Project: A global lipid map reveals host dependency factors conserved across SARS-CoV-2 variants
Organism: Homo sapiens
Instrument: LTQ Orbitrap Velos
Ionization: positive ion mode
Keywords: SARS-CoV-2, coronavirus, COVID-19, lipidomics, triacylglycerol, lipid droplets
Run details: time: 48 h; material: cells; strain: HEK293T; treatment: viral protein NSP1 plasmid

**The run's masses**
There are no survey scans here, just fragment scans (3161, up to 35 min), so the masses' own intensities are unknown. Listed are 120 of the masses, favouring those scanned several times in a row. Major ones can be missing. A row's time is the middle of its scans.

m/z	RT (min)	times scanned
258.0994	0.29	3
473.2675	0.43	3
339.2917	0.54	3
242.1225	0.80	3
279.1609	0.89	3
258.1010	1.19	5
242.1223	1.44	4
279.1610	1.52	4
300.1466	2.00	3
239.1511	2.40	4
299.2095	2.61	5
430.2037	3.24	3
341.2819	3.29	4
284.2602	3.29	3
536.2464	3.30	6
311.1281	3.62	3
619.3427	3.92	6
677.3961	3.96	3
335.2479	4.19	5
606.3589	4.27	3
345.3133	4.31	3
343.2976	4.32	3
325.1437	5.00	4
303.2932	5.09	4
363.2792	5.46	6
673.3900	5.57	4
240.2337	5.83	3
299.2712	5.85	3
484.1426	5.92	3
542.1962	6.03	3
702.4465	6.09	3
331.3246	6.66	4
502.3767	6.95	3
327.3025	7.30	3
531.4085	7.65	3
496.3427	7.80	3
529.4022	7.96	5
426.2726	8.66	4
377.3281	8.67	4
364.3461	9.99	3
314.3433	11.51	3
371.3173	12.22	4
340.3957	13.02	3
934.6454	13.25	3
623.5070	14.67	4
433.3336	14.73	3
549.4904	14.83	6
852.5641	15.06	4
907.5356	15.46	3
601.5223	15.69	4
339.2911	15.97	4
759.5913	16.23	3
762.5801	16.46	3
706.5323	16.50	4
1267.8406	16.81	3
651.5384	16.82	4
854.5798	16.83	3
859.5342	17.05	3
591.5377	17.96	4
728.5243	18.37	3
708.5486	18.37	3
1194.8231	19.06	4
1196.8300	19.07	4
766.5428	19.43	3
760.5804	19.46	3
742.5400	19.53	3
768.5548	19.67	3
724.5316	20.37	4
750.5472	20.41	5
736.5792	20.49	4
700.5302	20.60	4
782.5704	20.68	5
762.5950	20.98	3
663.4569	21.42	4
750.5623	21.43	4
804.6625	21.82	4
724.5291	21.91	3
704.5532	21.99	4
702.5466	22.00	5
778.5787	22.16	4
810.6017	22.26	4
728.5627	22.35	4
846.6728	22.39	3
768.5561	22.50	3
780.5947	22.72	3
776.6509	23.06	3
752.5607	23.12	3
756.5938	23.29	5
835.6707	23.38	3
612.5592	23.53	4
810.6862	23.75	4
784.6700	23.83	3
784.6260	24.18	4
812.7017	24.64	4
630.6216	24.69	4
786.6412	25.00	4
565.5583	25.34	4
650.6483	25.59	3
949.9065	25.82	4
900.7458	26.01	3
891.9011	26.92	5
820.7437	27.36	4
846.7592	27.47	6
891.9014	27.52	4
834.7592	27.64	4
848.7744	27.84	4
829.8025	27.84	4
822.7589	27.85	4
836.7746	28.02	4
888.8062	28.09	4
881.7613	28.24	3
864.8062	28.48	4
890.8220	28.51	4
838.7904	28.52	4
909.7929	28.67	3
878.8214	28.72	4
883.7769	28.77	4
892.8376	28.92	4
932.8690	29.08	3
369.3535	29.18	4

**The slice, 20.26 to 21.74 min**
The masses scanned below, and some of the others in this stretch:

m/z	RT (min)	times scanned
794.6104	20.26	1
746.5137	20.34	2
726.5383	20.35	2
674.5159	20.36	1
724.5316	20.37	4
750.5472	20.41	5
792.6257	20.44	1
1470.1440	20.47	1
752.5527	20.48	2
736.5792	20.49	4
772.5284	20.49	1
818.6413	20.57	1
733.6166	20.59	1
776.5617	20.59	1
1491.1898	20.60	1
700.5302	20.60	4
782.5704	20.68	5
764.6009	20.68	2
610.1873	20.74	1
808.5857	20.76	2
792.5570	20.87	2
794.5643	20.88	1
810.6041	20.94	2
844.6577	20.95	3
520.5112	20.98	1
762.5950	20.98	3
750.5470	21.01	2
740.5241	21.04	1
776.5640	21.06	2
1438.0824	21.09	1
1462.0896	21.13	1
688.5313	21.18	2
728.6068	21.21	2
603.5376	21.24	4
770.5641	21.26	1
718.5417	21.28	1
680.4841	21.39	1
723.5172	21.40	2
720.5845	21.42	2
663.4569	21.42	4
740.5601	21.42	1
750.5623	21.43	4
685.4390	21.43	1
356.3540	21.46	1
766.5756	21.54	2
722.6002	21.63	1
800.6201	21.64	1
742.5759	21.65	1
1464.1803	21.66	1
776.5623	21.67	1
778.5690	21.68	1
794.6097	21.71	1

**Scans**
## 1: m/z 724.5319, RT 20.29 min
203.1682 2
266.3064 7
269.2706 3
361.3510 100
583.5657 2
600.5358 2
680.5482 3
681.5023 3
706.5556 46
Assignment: Tentative composition C41H75NO7P+. A better scan would help confirm this. Much of the strong signal is not assigned to this ion.

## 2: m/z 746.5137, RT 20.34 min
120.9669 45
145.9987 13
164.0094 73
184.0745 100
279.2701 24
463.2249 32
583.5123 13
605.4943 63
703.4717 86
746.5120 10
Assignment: Tentative composition C41H74NNaO7P+. (p = 0.72).
Peak assignments:
- m/z 145.9987 C2H6NNaO3P+
- m/z 164.0094 C2H8NNaO4P+
- m/z 279.2701 C19H35O+
- m/z 463.2249 C23H37NaO6P+
- m/z 583.5123 C39H67O3+ loss of C2H7NNaO4P
- m/z 703.4717 C39H69NaO7P+ loss of C2H5N
- m/z 746.5120 C41H74NNaO7P+ (precursor)

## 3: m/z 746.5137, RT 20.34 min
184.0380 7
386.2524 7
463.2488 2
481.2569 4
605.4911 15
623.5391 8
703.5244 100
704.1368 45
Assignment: Tentative composition C41H74NNaO7P+. A better scan would help confirm this. Much of the strong signal is not assigned to this ion.

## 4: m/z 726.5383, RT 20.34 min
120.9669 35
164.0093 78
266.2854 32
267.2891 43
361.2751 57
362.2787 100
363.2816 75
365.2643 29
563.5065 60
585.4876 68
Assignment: Tentative composition C41H75NO7P+. The selected precursor is its M+2 isotope peak.

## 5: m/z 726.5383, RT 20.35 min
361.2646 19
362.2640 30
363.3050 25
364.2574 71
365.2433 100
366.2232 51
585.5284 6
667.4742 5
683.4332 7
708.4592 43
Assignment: Tentative composition C41H75NO7P+. The selected precursor is its M+2 isotope peak.

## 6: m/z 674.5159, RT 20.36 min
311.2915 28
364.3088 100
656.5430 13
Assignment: Tentative composition C37H73NO7P+. A better scan would help confirm this.

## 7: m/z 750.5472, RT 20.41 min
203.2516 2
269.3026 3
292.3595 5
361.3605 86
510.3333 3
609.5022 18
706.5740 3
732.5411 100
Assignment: Tentative composition C43H77NO7P+. A better scan would help confirm this.

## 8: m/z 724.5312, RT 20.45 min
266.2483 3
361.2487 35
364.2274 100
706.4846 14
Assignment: Tentative composition C41H75NO7P+. A better scan would help confirm this. (p = 0.83).
Peak assignments:
- m/z 364.2274 C17H35NO5P+

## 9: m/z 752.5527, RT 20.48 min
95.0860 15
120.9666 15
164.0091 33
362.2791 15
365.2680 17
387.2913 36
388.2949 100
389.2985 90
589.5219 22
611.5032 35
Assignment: Low-mass fragments fit 95.0860 C7H11+. No confident formula. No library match.

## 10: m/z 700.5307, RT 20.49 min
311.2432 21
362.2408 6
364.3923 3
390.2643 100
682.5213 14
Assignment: Tentative composition C39H75NO7P+. A better scan would help confirm this.

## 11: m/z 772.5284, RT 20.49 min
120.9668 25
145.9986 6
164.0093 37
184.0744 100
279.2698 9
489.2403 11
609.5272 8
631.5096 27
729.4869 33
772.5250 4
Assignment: Tentative composition C43H76NNaO7P+. (p = 0.76). Class: Glycerophospholipids.
Peak assignments:
- m/z 145.9986 C2H6NNaO3P+
- m/z 164.0093 C2H8NNaO4P+
- m/z 279.2698 C19H35O+
- m/z 489.2403 C25H39NaO6P+
- m/z 631.5096 C41H68NaO3+ loss of C2H8NO4P
- m/z 729.4869 C41H71NaO7P+ loss of C2H5N
- m/z 772.5250 C43H76NNaO7P+ (precursor)

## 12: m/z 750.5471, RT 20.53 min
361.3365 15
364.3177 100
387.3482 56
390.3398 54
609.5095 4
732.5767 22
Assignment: Tentative composition C43H77NO7P+. A better scan would help confirm this. (p = 0.77).
Peak assignments:
- m/z 361.3365 C24H43NO+•
- m/z 387.3482 C23H47O4+
- m/z 390.3398 C25H44NO2+

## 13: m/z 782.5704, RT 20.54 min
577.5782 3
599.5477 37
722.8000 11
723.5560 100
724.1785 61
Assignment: Tentatively the lipid PC 34:1 (C42H82NO8P, [M+Na]+).

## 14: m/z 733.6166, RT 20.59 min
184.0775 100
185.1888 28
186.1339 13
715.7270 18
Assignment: Tentative composition C41H84N2O6P+. The selected precursor is its M+2 isotope peak. (p = 0.75)

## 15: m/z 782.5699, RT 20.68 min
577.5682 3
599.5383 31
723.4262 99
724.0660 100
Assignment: The ion is C42H82NNaO8P+. A better scan would help confirm this. Much of the strong signal is not assigned to this ion.

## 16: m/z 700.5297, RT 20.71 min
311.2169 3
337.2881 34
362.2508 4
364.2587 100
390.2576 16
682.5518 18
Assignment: Tentative composition C39H75NO7P+.

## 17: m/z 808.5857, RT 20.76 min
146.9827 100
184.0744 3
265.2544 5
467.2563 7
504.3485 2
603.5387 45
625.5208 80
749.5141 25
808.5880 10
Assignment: The ion is C44H84NNaO8P+. (p = 0.95). Class: Glycerophospholipids.
Peak assignments:
- m/z 146.9827 C2H5NaO4P+
- m/z 265.2544 C18H33O+
- m/z 467.2563 C23H41NaO6P+
- m/z 603.5387 C39H71O4+
- m/z 749.5141 C41H75NaO8P+ loss of C3H9N
- m/z 808.5880 C44H84NNaO8P+ (precursor)

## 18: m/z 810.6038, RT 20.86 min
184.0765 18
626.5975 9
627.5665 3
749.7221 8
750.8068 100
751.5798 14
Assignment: Tentative composition C46H85NO8P+. Much of the strong signal is not assigned to this ion.

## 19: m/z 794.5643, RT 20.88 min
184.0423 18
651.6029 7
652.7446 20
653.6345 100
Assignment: Tentative composition C45H79NO8P+. The selected precursor is its M+2 isotope peak.

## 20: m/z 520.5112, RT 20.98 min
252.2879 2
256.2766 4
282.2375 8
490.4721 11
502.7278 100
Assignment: Tentative composition C34H66NO2+. A better scan would help confirm this. Much of the strong signal is not assigned to this ion.

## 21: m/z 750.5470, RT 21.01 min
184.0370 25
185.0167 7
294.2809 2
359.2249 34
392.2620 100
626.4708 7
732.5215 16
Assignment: Tentative composition C43H77NO7P+. A better scan would help confirm this. (p = 0.83).
Peak assignments:
- m/z 359.2249 C22H31O4+
- m/z 392.2620 C26H34NO2+

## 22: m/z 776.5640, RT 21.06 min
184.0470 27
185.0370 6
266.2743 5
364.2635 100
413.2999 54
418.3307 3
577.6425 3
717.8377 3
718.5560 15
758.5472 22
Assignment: Tentative composition C45H79NO7P+. (p = 0.65).
Peak assignments:
- m/z 185.0370 C8H10O3P+
- m/z 364.2635 C18H39NO4P+
- m/z 718.5560 C43H77NO5P+ loss of C2H2O2

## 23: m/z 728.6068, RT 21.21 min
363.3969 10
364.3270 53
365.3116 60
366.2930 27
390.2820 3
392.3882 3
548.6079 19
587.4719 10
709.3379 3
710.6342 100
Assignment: Tentative composition C42H82NO8+. A better scan would help confirm this. Much of the strong signal is not assigned to this ion.

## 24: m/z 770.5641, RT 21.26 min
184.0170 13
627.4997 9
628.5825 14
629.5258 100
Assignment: Tentative composition C43H79NO8P+. The selected precursor is its M+2 isotope peak.

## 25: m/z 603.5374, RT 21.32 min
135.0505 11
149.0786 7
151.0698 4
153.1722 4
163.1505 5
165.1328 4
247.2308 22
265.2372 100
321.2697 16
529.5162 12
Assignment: Tentative composition C39H71O4+. A better scan would help confirm this. Much of the strong signal is not assigned to this ion.

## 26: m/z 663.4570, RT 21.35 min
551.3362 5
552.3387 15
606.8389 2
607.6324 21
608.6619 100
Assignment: The ion is C42H64O4P+. A better scan would help confirm this. Much of the strong signal is not assigned to this ion.

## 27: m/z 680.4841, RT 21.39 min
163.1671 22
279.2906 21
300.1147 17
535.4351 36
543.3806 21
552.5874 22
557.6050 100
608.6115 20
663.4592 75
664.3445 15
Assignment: The ion is C42H67NO4P+. Another ion of the same compound would help confirm this. Much of the strong signal is not assigned to this ion.

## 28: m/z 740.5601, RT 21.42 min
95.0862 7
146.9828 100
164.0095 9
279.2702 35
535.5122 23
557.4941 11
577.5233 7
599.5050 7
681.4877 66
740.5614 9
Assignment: C40H80NNaO7P+; most likely C40H80NO7P as [M+Na]+. No structure assigned. (p = 0.88). Class: Glycerophospholipids.
Peak assignments:
- m/z 95.0862 C7H11+
- m/z 146.9828 C2H5NaO4P+
- m/z 164.0095 C2H8NNaO4P+
- m/z 279.2702 C19H35O+
- m/z 535.5122 C35H67O3+
- m/z 557.4941 C35H66NaO3+ loss of C5H14NO4P
- m/z 577.5233 C37H69O4+
- m/z 681.4877 C37H71NaO7P+ loss of C3H9N
- m/z 740.5614 C40H80NNaO7P+ (precursor)

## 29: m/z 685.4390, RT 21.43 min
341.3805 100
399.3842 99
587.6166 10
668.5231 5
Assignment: Likely Tris(2,4-di-tert-butylphenyl)phosphate, CC(C)(C)c1ccc(OP(=O)(Oc2ccc(C(C)(C)C)cc2C(C)(C)C)Oc2ccc(C(C)(C)C)cc2C(C)(C)C)c(C(C)(C)C)c1 (C42H63O4P, [M+Na]+). Another ion of the same compound would help confirm this. (p = 0.77).
Peak assignments:
- m/z 341.3805 C23H49O+

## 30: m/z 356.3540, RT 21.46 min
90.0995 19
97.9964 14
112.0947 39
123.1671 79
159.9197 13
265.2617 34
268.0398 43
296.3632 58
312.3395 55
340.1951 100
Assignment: The ion is C22H46NO2+. Much of the strong signal is not assigned to this ion.

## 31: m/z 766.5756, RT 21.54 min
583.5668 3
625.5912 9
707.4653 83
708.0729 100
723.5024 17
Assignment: Tentative composition C44H81NO7P+. A better scan would help confirm this. Much of the strong signal is not assigned to this ion.

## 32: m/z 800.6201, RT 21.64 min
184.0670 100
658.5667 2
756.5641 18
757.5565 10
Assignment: The ion is C45H87NO8P+. A better scan would help confirm this. Much of the strong signal is not assigned to this ion.

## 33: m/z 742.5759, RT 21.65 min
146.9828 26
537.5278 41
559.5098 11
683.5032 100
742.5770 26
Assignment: Tentative composition C40H82NNaO7P+. (p = 0.71).
Peak assignments:
- m/z 146.9828 C2H5NaO4P+
- m/z 537.5278 C35H69O3+
- m/z 559.5098 C35H68NaO3+ loss of C5H14NO4P
- m/z 683.5032 C37H73NaO7P+ loss of C3H9N
- m/z 742.5770 C40H82NNaO7P+ (precursor)

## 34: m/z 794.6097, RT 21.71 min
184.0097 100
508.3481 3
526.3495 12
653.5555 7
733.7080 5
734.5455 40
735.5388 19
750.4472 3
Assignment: Tentative composition C44H86NNaO7P+. A better scan would help confirm this.

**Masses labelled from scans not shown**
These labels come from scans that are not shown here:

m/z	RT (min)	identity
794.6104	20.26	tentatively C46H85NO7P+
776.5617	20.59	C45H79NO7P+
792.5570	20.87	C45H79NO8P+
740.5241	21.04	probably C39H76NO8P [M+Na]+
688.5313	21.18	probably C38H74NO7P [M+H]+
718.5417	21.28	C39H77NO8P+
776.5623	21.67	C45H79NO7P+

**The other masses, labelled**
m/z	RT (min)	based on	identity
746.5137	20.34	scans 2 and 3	tentatively C41H74NNaO7P+
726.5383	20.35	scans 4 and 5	perhaps an isotope peak of C41H75NO7P+
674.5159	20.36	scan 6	tentatively C37H73NO7P+
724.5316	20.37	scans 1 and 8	tentatively C41H75NO7P+ (the spectrum may be mixed)
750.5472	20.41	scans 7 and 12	tentatively C43H77NO7P+
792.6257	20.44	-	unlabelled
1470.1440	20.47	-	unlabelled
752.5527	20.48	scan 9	unlabelled
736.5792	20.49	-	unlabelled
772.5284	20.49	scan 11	tentatively C43H76NNaO7P+
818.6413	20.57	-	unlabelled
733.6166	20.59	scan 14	perhaps an isotope peak of C41H84N2O6P+
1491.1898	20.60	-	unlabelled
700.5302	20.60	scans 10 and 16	tentatively C39H75NO7P+
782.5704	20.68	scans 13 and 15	tentatively PC 34:1, C42H82NO8P [M+Na]+
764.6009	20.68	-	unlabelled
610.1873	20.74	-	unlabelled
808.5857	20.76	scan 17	C44H84NNaO8P+
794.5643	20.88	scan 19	perhaps an isotope peak of C45H79NO8P+
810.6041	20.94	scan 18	tentatively C46H85NO8P+ (the spectrum may be mixed)
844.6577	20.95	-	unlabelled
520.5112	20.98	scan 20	tentatively C34H66NO2+ (the spectrum may be mixed)
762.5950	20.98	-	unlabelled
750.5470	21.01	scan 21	tentatively C43H77NO7P+
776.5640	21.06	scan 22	tentatively C45H79NO7P+
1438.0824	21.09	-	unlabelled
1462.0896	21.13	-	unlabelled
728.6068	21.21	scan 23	tentatively C42H82NO8+ (the spectrum may be mixed)
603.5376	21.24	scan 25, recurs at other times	tentatively C39H71O4+ (the spectrum may be mixed) (perhaps background, or a peak's tail)
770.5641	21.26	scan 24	perhaps an isotope peak of C43H79NO8P+
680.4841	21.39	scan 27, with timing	probably [M+NH4]+ of the molecule that gives 685.4390 (likely Tris(2,4-di-tert-butylphenyl)phosphate), usually a lab contaminant
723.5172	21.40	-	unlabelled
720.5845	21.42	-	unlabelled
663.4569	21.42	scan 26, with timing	probably [M+H]+ of the molecule that gives 685.4390 (likely Tris(2,4-di-tert-butylphenyl)phosphate), usually a lab contaminant
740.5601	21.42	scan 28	probably C40H80NO7P [M+Na]+
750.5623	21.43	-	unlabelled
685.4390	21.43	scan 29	likely Tris(2,4-di-tert-butylphenyl)phosphate, C42H63O4P [M+Na]+, usually a lab contaminant
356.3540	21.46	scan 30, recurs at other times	probably C22H46NO2+ (the spectrum may be mixed) (perhaps background, or a peak's tail)
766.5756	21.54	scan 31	tentatively C44H81NO7P+ (the spectrum may be mixed)
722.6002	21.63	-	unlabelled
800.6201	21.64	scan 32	probably C45H87NO8P+ (the spectrum may be mixed)
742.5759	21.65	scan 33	tentatively C40H82NNaO7P+
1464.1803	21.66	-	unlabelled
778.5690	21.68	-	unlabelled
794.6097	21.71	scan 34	tentatively C44H86NNaO7P+

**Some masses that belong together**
- At 21.43 min, 3 masses probably come from one molecule, likely Tris(2,4-di-tert-butylphenyl)phosphate (C42H63O4P), usually a lab contaminant: 685.4390 [M+Na]+, 663.4569 [M+H]+ and 680.4841 [M+NH4]+.